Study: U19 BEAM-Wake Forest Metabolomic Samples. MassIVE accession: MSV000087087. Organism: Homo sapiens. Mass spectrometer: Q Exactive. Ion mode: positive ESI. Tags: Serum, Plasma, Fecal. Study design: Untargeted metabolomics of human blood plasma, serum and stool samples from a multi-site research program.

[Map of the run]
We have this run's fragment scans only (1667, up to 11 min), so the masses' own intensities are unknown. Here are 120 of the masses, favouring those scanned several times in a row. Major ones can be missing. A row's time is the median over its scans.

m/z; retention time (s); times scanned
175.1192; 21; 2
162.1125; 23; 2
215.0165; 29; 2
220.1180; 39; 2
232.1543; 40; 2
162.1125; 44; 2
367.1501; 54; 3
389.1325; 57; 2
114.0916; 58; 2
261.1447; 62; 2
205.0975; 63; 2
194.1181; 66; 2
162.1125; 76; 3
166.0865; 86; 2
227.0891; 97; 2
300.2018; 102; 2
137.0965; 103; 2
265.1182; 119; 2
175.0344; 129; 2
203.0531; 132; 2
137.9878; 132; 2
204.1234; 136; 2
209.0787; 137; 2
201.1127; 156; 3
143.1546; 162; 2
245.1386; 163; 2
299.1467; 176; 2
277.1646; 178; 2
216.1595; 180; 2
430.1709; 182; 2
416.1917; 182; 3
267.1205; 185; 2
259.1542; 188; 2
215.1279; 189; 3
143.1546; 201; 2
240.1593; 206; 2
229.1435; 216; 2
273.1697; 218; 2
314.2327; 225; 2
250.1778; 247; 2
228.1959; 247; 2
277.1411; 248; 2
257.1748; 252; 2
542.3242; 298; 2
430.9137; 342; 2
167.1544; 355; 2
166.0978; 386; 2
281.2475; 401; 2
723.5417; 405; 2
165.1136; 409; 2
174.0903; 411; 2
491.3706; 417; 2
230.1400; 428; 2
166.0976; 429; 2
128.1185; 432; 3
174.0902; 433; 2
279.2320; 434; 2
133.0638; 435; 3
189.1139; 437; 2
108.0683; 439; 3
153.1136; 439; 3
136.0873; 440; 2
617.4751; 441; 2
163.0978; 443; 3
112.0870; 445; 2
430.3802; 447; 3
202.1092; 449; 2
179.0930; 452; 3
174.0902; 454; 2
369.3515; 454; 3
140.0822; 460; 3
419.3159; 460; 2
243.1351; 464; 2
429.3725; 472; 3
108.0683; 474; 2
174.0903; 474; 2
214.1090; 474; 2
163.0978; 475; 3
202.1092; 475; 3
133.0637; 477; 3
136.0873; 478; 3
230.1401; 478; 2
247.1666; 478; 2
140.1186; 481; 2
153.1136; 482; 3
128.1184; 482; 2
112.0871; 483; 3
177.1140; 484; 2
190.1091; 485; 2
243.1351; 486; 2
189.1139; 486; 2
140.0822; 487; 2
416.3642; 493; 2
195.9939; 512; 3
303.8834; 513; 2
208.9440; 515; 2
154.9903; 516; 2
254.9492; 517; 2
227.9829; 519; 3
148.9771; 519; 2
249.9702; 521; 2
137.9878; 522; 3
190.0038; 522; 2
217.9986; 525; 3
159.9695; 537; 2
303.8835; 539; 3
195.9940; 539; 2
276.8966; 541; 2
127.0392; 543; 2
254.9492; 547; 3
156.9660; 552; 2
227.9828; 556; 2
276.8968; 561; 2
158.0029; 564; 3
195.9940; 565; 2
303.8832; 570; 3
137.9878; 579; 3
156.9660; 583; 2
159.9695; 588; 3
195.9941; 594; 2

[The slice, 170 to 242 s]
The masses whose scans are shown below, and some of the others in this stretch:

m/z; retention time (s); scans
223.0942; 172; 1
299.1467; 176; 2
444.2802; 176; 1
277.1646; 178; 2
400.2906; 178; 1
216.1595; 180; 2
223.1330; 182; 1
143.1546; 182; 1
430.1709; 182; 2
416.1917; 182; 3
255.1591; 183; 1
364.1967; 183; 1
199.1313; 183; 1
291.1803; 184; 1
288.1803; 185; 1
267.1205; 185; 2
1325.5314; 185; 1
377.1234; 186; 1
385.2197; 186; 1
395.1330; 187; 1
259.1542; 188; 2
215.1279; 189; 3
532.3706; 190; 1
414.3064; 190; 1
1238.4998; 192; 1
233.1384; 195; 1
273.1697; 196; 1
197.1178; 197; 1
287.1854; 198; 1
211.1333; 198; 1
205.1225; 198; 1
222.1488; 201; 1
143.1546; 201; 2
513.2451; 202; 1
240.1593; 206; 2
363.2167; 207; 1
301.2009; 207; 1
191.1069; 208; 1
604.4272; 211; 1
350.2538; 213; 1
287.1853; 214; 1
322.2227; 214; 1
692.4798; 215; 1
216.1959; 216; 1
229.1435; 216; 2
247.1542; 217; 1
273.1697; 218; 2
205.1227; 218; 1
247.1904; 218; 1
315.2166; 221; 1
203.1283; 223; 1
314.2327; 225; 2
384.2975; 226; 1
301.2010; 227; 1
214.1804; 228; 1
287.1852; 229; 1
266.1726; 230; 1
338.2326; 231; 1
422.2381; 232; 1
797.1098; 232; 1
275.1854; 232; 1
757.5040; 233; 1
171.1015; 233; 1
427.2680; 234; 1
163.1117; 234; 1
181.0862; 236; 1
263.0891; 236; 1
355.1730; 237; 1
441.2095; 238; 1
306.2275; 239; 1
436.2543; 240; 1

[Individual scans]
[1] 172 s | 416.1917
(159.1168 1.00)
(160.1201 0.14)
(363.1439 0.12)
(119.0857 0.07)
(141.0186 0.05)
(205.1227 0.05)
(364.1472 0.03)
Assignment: C19H30NO9+; most likely C19H26O9 as [M+NH4]+. No structure assigned.
Annotated peaks:
- 119.0857: C9H11+
- 141.0186: C6H5O4+
- 159.1168: C12H15+
- 205.1227: C13H17O2+
- 363.1439: C19H23O7+ (loss of 2 H2O + NH3)

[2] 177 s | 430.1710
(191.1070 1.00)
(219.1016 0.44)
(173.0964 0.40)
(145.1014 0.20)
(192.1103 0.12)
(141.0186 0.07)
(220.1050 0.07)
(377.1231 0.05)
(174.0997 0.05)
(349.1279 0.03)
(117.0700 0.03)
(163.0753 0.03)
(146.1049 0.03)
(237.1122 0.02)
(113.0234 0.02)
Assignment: C19H28NO10+; most likely C19H24O10 as [M+NH4]+. No structure assigned.
Possible structures for C19H24O10 [M+NH4]+ (probability):
- CC(Cc1ccc(C(C)C(=O)OC2OC(C(=O)O)C(O)C(O)C2O)cc1)C(=O)O, p=14%
- CC(Cc1ccc(C(C)C(=O)O)cc1)C(=O)OC1OC(C(=O)O)C(O)C(O)C1O (in silico), p=4%
- not listed, p=82%
Annotated peaks:
- 141.0186: C6H5O4+
- 145.1014: C11H13+
- 173.0964: C12H13O+
- 191.1070: C12H15O2+
- 219.1016: C13H15O3+
- 377.1231: C19H21O8+ (loss of 2 H2O + NH3)

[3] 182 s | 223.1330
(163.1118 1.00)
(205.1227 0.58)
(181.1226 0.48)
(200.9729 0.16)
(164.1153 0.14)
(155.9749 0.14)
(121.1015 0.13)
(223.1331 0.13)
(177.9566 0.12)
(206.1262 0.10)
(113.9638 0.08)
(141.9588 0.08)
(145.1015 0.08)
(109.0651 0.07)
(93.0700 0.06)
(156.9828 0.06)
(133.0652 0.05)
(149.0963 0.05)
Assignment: C13H19O3+; most likely C13H18O3 as [M+H]+. No structure assigned.
Annotated peaks:
- 93.0700: C7H9+
- 109.0651: C7H9O+
- 121.1015: C9H13+
- 133.0652: C9H9O+ (loss of C4H10O2)
- 145.1015: C11H13+ (loss of C2H6O3)
- 149.0963: C10H13O+ (loss of C3H6O2)
- 163.1118: C11H15O+ (loss of C2H4O2)
- 181.1226: C11H17O2+ (loss of C2H2O)
- 205.1227: C13H17O2+ (loss of H2O)
- 223.1331: C13H19O3+ precursor

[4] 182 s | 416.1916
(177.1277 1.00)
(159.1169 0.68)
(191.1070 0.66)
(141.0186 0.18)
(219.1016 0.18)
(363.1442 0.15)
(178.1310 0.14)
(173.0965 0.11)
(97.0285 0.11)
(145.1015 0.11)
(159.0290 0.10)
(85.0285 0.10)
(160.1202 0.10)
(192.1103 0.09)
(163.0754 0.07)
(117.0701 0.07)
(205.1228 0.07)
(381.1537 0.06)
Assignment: C19H30NO9+; most likely C19H26O9 as [M+NH4]+. No structure assigned.
Annotated peaks:
- 85.0285: C4H5O2+
- 97.0285: C5H5O2+
- 117.0701: C9H9+
- 141.0186: C6H5O4+
- 145.1015: C11H13+
- 159.0290: C6H7O5+
- 159.1169: C12H15+
- 163.0754: C10H11O2+
- 173.0965: C12H13O+
- 177.1277: C12H17O+
- 191.1070: C12H15O2+
- 205.1228: C13H17O2+
- 219.1016: C13H15O3+
- 363.1442: C19H23O7+ (loss of 2 H2O + NH3)

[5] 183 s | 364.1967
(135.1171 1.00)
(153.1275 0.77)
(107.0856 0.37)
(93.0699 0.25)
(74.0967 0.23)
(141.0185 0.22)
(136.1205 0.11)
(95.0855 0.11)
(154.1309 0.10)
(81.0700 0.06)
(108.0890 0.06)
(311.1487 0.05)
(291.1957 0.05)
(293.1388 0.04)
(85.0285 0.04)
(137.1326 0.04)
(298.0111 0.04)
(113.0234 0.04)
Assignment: Ion formula C16H30NO8+; adduct and structure open. Likely class: Organooxygen compounds.
Annotated peaks:
- 81.0700: C6H9+
- 85.0285: C4H5O2+
- 93.0699: C7H9+
- 95.0855: C7H11+
- 107.0856: C8H11+
- 113.0234: C5H5O3+
- 135.1171: C10H15+
- 137.1326: C10H17+
- 141.0185: C6H5O4+
- 153.1275: C10H17O+
- 293.1388: C16H21O5+
- 311.1487: C16H23O6+ (loss of 2 H2O + NH3)

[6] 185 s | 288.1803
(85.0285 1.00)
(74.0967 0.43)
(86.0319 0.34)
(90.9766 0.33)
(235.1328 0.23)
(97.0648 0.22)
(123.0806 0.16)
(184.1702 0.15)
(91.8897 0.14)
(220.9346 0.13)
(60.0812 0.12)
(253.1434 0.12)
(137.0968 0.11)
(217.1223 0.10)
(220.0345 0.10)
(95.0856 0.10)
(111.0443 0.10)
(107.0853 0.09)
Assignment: Lipid: CAR 7:1;O (C14H25NO5, [M+H]+).
Annotated peaks:
- 60.0812: C3H10N+
- 74.0967: C4H12N+
- 85.0285: C4H5O2+
- 95.0856: C7H11+
- 97.0648: C6H9O+
- 107.0853: C8H11+
- 111.0443: C6H7O2+
- 123.0806: C8H11O+
- 137.0968: C9H13O+
- 184.1702: C11H22NO+
- 217.1223: C14H17O2+
- 235.1328: C14H19O3+ (loss of 2 H2O + NH3)
- 253.1434: C14H21O4+ (loss of H2O + NH3)

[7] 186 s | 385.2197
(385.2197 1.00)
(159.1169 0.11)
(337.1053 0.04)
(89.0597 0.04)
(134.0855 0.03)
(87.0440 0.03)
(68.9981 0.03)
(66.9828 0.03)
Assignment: Tentative composition C18H34NaO7+. This ion alone may not settle the call.
Annotated peaks:
- 68.9981: C3HO2+
- 87.0440: C4H7O2+
- 89.0597: C4H9O2+
- 159.1169: C12H15+
- 385.2197: C18H34NaO7+ precursor

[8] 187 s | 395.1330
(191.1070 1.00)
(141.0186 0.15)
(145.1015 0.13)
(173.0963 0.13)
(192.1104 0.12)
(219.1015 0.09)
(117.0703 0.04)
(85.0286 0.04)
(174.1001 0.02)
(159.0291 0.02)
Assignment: Ion formula C19H23O9+; adduct and structure open.
Possible structures for C19H24O10 [M+H-H2O]+ (probability):
- CC(Cc1ccc(C(C)C(=O)OC2OC(C(=O)O)C(O)C(O)C2O)cc1)C(=O)O, p=30%
- not listed, p=70%
Annotated peaks:
- 117.0703: C9H9+
- 141.0186: C6H5O4+
- 145.1015: C11H13+
- 173.0963: C12H13O+
- 191.1070: C12H15O2+
- 219.1015: C13H15O3+

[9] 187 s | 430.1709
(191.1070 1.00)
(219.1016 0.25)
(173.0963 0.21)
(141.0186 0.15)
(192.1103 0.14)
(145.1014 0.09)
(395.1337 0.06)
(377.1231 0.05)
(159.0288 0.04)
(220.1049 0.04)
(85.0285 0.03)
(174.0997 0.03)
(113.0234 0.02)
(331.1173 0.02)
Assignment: C19H28NO10+; most likely C19H24O10 as [M+NH4]+. No structure assigned.
Possible structures for C19H24O10 [M+NH4]+ (probability):
- CC(Cc1ccc(C(C)C(=O)OC2OC(C(=O)O)C(O)C(O)C2O)cc1)C(=O)O, p=14%
- CC(Cc1ccc(C(C)C(=O)O)cc1)C(=O)OC1OC(C(=O)O)C(O)C(O)C1O (in silico), p=4%
- not listed, p=82%
Annotated peaks:
- 141.0186: C6H5O4+
- 145.1014: C11H13+
- 159.0288: C6H7O5+
- 173.0963: C12H13O+
- 191.1070: C12H15O2+
- 219.1016: C13H15O3+
- 377.1231: C19H21O8+ (loss of 2 H2O + NH3)
- 395.1337: C19H23O9+ (loss of H2O + NH3)

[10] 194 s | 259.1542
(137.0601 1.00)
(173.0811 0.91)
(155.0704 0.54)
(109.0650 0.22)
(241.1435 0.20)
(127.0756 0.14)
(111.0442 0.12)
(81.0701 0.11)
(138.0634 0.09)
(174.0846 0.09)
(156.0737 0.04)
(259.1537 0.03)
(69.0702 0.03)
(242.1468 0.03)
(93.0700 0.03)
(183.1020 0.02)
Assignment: Ion formula C13H23O5+; adduct and structure open.
Annotated peaks:
- 81.0701: C6H9+
- 109.0650: C7H9O+
- 111.0442: C6H7O2+
- 127.0756: C7H11O2+
- 137.0601: C8H9O2+
- 155.0704: C8H11O3+
- 173.0811: C8H13O4+ (loss of C5H10O)
- 241.1435: C13H21O4+ (loss of H2O)
- 259.1537: C13H23O5+ precursor

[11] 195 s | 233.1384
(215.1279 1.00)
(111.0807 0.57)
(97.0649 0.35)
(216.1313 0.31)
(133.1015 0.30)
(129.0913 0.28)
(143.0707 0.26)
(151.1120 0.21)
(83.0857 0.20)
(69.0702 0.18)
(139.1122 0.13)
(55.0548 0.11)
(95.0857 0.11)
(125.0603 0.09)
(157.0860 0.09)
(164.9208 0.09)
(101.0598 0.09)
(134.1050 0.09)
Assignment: C11H21O5+; most likely C11H20O5 as [M+H]+. No structure assigned.
Possible structures for C11H20O5 [M+H]+ (probability):
- 8-(3-hydroxypropoxy)-8-oxooctanoic acid, O=C(O)CCCCCCC(=O)OCCCO, p=42%
- 3-hydroxyundecanedioic acid, O=C(O)CCCCCCCC(O)CC(=O)O, p=5%
- not listed, p=53%
Annotated peaks:
- 55.0548: C4H7+
- 69.0702: C5H9+
- 83.0857: C6H11+
- 95.0857: C7H11+
- 97.0649: C6H9O+
- 101.0598: C5H9O2+
- 111.0807: C7H11O+
- 125.0603: C7H9O2+
- 129.0913: C7H13O2+
- 133.1015: C10H13+
- 139.1122: C9H15O+ (loss of C2H6O4)
- 143.0707: C7H11O3+ (loss of C4H10O2)
- 151.1120: C10H15O+
- 157.0860: C8H13O3+ (loss of C3H8O2)
- 215.1279: C11H19O4+ (loss of H2O)

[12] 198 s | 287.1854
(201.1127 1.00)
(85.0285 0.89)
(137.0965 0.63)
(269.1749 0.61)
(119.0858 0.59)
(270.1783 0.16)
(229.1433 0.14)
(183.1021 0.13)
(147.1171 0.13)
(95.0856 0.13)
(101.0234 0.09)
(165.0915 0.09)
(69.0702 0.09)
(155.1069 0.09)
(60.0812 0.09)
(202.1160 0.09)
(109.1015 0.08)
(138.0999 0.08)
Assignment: C15H27O5+; most likely C15H26O5 as [M+H]+. No structure assigned.
Annotated peaks:
- 69.0702: C5H9+
- 85.0285: C4H5O2+
- 95.0856: C7H11+
- 101.0234: C4H5O3+
- 109.1015: C8H13+
- 119.0858: C9H11+
- 137.0965: C9H13O+
- 147.1171: C11H15+
- 155.1069: C9H15O2+
- 183.1021: C10H15O3+
- 201.1127: C10H17O4+ (loss of C5H10O)
- 229.1433: C12H21O4+ (loss of C3H6O)
- 269.1749: C15H25O4+ (loss of H2O)

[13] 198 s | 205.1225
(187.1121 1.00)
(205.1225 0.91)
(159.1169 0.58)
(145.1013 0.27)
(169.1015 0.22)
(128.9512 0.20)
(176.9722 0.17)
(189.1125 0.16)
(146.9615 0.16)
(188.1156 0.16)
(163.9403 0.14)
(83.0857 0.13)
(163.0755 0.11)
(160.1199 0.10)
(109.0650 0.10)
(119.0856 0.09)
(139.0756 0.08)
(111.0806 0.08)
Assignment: Ion formula C13H17O2+; adduct and structure open.
Annotated peaks:
- 83.0857: C6H11+
- 109.0650: C7H9O+ (loss of C6H8O)
- 111.0806: C7H11O+ (loss of C6H6O)
- 119.0856: C9H11+ (loss of C4H6O2)
- 139.0756: C8H11O2+ (loss of C5H6)
- 145.1013: C11H13+ (loss of C2H4O2)
- 159.1169: C12H15+ (loss of CH2O2)
- 163.0755: C10H11O2+ (loss of C3H6)
- 169.1015: C13H13+ (loss of 2 H2O)
- 187.1121: C13H15O+ (loss of H2O)
- 205.1225: C13H17O2+ precursor

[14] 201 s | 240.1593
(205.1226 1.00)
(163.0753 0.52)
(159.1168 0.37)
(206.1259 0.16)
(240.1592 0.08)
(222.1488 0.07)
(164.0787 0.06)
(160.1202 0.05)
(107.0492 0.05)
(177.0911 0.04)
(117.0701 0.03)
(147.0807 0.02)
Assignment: Ion formula C13H22NO3+; adduct and structure open. Likely class: Phenylpropanoic acids.
Annotated peaks:
- 107.0492: C7H7O+
- 159.1168: C12H15+
- 163.0753: C10H11O2+
- 177.0911: C11H13O2+
- 205.1226: C13H17O2+ (loss of H2O + NH3)
- 222.1488: C13H20NO2+ (loss of H2O)
- 240.1592: C13H22NO3+ precursor

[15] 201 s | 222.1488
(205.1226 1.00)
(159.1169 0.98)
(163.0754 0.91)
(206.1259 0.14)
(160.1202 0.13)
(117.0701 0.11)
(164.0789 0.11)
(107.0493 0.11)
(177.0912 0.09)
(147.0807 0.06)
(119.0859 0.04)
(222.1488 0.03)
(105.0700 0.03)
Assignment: Ion formula C13H20NO2+; adduct and structure open. Likely class: Phenylpropanoic acids.
Annotated peaks:
- 107.0493: C7H7O+
- 117.0701: C9H9+
- 147.0807: C10H11O+ (loss of C3H9NO)
- 159.1169: C12H15+ (loss of CH5NO2)
- 163.0754: C10H11O2+ (loss of C3H9N)
- 177.0912: C11H13O2+ (loss of C2H7N)
- 205.1226: C13H17O2+ (loss of NH3)
- 222.1488: C13H20NO2+ precursor

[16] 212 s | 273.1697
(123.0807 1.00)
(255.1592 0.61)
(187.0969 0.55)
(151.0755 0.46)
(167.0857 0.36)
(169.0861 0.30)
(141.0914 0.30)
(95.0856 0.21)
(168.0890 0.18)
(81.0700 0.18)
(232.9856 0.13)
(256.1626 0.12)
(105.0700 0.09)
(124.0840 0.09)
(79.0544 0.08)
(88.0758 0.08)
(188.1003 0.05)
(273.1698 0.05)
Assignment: Ion formula C14H25O5+; adduct and structure open.
Annotated peaks:
- 79.0544: C6H7+
- 81.0700: C6H9+
- 95.0856: C7H11+
- 105.0700: C8H9+
- 123.0807: C8H11O+
- 141.0914: C8H13O2+
- 169.0861: C9H13O3+
- 187.0969: C9H15O4+ (loss of C5H10O)
- 255.1592: C14H23O4+ (loss of H2O)
- 273.1698: C14H25O5+ precursor

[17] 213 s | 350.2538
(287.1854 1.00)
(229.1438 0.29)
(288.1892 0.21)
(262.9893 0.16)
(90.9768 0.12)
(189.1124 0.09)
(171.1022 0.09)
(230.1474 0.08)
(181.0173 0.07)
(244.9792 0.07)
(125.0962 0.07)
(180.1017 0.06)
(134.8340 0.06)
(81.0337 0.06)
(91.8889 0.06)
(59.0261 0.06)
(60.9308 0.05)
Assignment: Tentative composition C17H36NO6+.
Annotated peaks:
- 81.0337: C5H5O+
- 125.0962: C8H13O+
- 171.1022: C9H15O3+
- 180.1017: C10H14NO2+
- 189.1124: C9H17O4+
- 287.1854: C15H27O5+

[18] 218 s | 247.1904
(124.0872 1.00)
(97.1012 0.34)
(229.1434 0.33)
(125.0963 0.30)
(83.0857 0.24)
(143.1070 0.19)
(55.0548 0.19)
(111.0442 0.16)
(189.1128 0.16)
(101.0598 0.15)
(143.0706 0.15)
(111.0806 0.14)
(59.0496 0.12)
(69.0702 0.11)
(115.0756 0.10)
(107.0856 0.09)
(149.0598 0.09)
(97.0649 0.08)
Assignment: C13H27O4+; most likely C13H26O4 as [M+H]+. No structure assigned. Likely class: Fatty Acyls.
Possible structures for C13H26O4 [M+H]+ (probability):
- 5-hydroxypentyl 8-hydroxyoctanoate, O=C(CCCCCCCO)OCCCCCO, p=13%
- CC(C)(CO)COC(=O)CCCCCCCO (in silico), p=3%
- not listed, p=84%
Annotated peaks:
- 55.0548: C4H7+
- 59.0496: C3H7O+
- 69.0702: C5H9+
- 83.0857: C6H11+
- 97.0649: C6H9O+
- 97.1012: C7H13+
- 101.0598: C5H9O2+
- 107.0856: C8H11+
- 111.0442: C6H7O2+
- 111.0806: C7H11O+
- 115.0756: C6H11O2+
- 125.0963: C8H13O+
- 143.1070: C8H15O2+
- 189.1128: C9H17O4+ (loss of C4H10)

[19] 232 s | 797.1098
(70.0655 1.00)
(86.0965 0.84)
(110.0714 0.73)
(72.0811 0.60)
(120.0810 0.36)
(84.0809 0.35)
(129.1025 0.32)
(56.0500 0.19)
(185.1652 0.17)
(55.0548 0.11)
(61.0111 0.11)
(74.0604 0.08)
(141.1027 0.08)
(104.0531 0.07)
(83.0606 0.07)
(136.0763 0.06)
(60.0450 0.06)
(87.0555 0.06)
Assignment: Low-mass fragments fit 141.1027 C7H13N2O+, 136.0763 C8H10NO+, 129.1025 C6H13N2O+, 120.0810 C8H10N+, 110.0714 C5H8N3+, 87.0555 C3H7N2O+, 86.0965 C5H12N+, 84.0809 C5H10N+, 83.0606 C4H7N2+, 74.0604 C3H8NO+, 72.0811 C4H10N+, 70.0655 C4H8N+, 56.0500 C3H6N+, 55.0548 C4H7+. Often a marker: 120.0810 (phenylalanine immonium), 110.0714 (histidine immonium), 86.0965 (leucine or isoleucine immonium); isomers are possible. No confident formula. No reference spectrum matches.

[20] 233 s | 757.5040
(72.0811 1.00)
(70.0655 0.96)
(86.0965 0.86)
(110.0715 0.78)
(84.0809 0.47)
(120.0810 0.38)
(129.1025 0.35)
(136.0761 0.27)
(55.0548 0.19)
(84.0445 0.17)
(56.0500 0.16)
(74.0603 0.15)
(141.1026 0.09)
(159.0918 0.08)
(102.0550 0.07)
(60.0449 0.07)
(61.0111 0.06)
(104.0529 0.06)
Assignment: Low-mass fragments fit 159.0918 C10H11N2+, 141.1026 C7H13N2O+, 136.0761 C8H10NO+, 129.1025 C6H13N2O+, 120.0810 C8H10N+, 110.0715 C5H8N3+, 102.0550 C4H8NO2+, 86.0965 C5H12N+, 84.0809 C5H10N+, 84.0445 C4H6NO+, 74.0603 C3H8NO+, 72.0811 C4H10N+, 70.0655 C4H8N+, 60.0449 C2H6NO+, 56.0500 C3H6N+, 55.0548 C4H7+. Often a marker: 136.0761 (tyrosine immonium), 120.0810 (phenylalanine immonium), 110.0715 (histidine immonium); isomers are possible. No confident formula. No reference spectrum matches.

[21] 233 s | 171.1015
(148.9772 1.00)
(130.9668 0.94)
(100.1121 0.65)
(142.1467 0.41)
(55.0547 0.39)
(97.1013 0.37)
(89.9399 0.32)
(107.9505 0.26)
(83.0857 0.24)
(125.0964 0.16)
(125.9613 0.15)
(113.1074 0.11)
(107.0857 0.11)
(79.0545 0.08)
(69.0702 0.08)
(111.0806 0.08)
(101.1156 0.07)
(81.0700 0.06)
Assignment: C9H15O3+; most likely C9H14O3 as [M+H]+. No structure assigned. Much of the strong signal is not assigned to this ion.

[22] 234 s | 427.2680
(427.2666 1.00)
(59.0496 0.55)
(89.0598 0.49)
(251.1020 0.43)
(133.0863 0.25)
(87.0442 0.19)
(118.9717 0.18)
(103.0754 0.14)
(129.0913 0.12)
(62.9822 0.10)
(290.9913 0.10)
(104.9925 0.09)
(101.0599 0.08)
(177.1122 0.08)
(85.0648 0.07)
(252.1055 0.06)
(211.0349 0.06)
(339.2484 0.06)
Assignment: C21H40NaO7+; most likely C21H40O7 as [M+Na]+. No structure assigned. This ion alone may not settle the call.
Annotated peaks:
- 59.0496: C3H7O+
- 85.0648: C5H9O+
- 87.0442: C4H7O2+
- 89.0598: C4H9O2+
- 101.0599: C5H9O2+
- 103.0754: C5H11O2+
- 129.0913: C7H13O2+
- 133.0863: C6H13O3+
- 177.1122: C8H17O4+
- 427.2666: C21H40NaO7+ precursor

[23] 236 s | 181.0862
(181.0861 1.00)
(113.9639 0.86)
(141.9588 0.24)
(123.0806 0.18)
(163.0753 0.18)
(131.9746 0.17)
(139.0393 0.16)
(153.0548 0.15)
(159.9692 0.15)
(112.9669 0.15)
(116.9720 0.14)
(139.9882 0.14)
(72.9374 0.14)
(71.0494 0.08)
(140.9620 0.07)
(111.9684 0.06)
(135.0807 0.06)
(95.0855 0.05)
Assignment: C10H13O3+; most likely C10H12O3 as [M+H]+. No structure assigned. Much of the strong signal is not assigned to this ion.

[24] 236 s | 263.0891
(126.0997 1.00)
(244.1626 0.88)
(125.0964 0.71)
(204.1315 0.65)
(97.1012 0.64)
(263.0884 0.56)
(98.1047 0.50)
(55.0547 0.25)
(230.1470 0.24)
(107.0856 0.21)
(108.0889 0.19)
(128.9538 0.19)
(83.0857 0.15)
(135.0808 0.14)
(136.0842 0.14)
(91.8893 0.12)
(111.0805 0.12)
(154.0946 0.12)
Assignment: Tentative composition C12H16NaO5+. This scan alone may not settle the call. Much of the strong signal is not assigned to this ion.

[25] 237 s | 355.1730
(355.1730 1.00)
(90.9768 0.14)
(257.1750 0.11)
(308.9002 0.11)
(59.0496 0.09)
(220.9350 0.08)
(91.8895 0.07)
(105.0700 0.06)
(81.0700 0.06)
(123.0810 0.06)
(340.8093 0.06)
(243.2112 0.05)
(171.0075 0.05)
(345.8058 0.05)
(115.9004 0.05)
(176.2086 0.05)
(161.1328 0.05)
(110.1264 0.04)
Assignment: Tentative composition C16H28NaO7+. This ion alone may not settle the call.

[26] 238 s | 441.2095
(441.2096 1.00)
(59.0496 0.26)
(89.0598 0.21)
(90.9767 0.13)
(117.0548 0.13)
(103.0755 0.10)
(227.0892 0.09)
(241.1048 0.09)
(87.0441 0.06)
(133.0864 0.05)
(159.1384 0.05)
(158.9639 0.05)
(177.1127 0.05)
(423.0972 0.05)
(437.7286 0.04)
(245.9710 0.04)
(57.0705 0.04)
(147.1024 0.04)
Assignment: C20H34NaO9+; most likely C20H34O9 as [M+Na]+. No structure assigned. This scan alone may not settle the call.
Annotated peaks:
- 57.0705: C4H9+
- 59.0496: C3H7O+
- 87.0441: C4H7O2+
- 89.0598: C4H9O2+
- 103.0755: C5H11O2+
- 117.0548: C5H9O3+
- 133.0864: C6H13O3+
- 147.1024: C7H15O3+
- 159.1384: C9H19O2+
- 177.1127: C8H17O4+
- 227.0892: C9H16NaO5+
- 241.1048: C10H18NaO5+
- 441.2096: C20H34NaO9+ precursor

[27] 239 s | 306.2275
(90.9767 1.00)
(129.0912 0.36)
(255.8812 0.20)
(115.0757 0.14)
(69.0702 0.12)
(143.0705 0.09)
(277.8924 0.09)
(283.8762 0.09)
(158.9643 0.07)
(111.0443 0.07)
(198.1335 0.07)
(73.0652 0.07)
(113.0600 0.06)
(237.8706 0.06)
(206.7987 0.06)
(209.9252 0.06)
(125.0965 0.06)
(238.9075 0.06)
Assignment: Ion formula C15H32NO5+; adduct and structure open. This scan alone may not settle the call. Much of the strong signal is not assigned to this ion.

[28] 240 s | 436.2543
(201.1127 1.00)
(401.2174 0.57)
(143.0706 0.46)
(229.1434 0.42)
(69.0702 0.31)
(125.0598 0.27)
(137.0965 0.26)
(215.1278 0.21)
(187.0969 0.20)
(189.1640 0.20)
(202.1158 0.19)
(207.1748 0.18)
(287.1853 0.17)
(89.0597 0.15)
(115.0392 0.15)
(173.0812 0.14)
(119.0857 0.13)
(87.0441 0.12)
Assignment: Appears at about the same time as scan 26, and together they fit one molecule, C20H34O9, as [M+Na]+ there and [M+NH4]+ here. The ion is then C20H38NO9+.
Annotated peaks:
- 69.0702: C5H9+
- 87.0441: C4H7O2+
- 89.0597: C4H9O2+
- 115.0392: C5H7O3+
- 119.0857: C9H11+
- 125.0598: C7H9O2+
- 137.0965: C9H13O+
- 143.0706: C7H11O3+
- 173.0812: C8H13O4+
- 187.0969: C9H15O4+
- 189.1640: C14H21+
- 201.1127: C10H17O4+
- 207.1748: C14H23O+
- 215.1278: C11H19O4+
- 229.1434: C12H21O4+
- 287.1853: C15H27O5+
- 401.2174: C20H33O8+ (loss of H2O + NH3)

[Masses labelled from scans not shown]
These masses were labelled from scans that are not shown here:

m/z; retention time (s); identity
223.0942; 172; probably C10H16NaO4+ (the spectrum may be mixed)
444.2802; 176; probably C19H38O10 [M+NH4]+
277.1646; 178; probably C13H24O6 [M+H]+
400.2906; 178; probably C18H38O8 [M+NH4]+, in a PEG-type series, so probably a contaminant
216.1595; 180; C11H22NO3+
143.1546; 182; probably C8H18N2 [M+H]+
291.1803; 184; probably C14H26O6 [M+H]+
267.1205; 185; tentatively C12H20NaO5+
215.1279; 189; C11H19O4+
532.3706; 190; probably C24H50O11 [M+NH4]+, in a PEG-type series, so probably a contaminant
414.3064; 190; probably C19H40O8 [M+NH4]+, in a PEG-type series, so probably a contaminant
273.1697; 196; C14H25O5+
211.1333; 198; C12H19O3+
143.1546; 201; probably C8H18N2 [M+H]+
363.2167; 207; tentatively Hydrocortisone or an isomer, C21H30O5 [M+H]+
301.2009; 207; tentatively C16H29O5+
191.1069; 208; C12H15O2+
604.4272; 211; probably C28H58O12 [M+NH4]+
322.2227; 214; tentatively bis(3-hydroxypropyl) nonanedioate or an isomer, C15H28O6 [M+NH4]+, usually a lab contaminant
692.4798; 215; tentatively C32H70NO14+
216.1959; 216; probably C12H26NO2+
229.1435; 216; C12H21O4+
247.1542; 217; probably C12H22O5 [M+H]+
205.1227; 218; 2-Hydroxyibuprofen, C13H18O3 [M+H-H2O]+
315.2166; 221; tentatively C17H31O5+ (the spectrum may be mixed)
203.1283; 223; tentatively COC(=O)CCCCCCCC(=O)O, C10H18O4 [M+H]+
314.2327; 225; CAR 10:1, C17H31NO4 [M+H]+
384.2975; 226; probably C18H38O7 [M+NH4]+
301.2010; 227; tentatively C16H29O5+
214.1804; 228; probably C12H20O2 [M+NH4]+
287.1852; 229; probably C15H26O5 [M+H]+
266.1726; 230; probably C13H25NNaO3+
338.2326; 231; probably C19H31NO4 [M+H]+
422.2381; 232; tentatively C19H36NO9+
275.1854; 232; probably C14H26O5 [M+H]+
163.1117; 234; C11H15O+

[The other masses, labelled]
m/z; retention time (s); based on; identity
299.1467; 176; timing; probably [M+Na]+ of the molecule that gives 277.1646 (C13H24O6)
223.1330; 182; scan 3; probably C13H18O3 [M+H]+
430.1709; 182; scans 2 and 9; probably C19H24O10 [M+NH4]+
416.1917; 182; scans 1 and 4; probably C19H26O9 [M+NH4]+
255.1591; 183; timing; probably [M+H-2H2O]+ of the molecule that gives 291.1803 (C14H26O6)
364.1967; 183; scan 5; C16H30NO8+
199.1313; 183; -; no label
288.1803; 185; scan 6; CAR 7:1;O, C14H25NO5 [M+H]+
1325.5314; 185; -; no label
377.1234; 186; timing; probably [M+H-2H2O]+ of the molecule that gives 430.1709 (C19H24O10)
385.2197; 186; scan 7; tentatively C18H34NaO7+
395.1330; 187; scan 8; C19H23O9+
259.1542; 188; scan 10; C13H23O5+
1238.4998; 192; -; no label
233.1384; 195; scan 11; probably C11H20O5 [M+H]+
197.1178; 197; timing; probably [M+H-2H2O]+ of the molecule that gives 233.1384 (C11H20O5)
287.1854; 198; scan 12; probably C15H26O5 [M+H]+
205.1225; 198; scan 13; C13H17O2+
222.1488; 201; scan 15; C13H20NO2+
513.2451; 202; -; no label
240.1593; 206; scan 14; C13H22NO3+
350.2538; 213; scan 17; tentatively C17H36NO6+
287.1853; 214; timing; probably [M+H-H2O]+ of the molecule that gives 322.2227 (tentatively bis(3-hydroxypropyl) nonanedioate or an isomer), usually a lab contaminant
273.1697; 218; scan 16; C14H25O5+
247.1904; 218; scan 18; probably C13H26O4 [M+H]+
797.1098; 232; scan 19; no label
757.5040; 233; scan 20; no label
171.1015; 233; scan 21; probably C9H14O3 [M+H]+ (the spectrum may be mixed)
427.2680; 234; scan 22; probably C21H40O7 [M+Na]+
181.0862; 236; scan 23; probably C10H12O3 [M+H]+ (the spectrum may be mixed)
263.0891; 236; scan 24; tentatively C12H16NaO5+ (the spectrum may be mixed)
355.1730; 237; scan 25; tentatively C16H28NaO7+
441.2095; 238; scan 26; probably C20H34O9 [M+Na]+
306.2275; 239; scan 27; probably C15H32NO5+ (the spectrum may be mixed)
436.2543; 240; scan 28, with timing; probably [M+NH4]+ of the molecule that gives 441.2095 (C20H34O9)

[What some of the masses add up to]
- At 178 s, 2 masses probably come from one molecule, C13H24O6: 277.1646 [M+H]+ and 299.1467 [M+Na]+.
- At 182 s, 2 masses probably come from one molecule, C19H24O10: 430.1709 [M+NH4]+ and 377.1234 [M+H-2H2O]+.
- At 184 s, 2 masses probably come from one molecule, C14H26O6: 291.1803 [M+H]+ and 255.1591 [M+H-2H2O]+.
- At 195 s, 2 masses probably come from one molecule, C11H20O5: 233.1384 [M+H]+ and 197.1178 [M+H-2H2O]+.
- At 214 s, 2 masses probably come from one molecule, tentatively bis(3-hydroxypropyl) nonanedioate or an isomer (C15H28O6), usually a lab contaminant: 322.2227 [M+NH4]+ and 287.1853 [M+H-H2O]+.
- At 238 s, 2 masses probably come from one molecule, C20H34O9: 441.2095 [M+Na]+ and 436.2543 [M+NH4]+.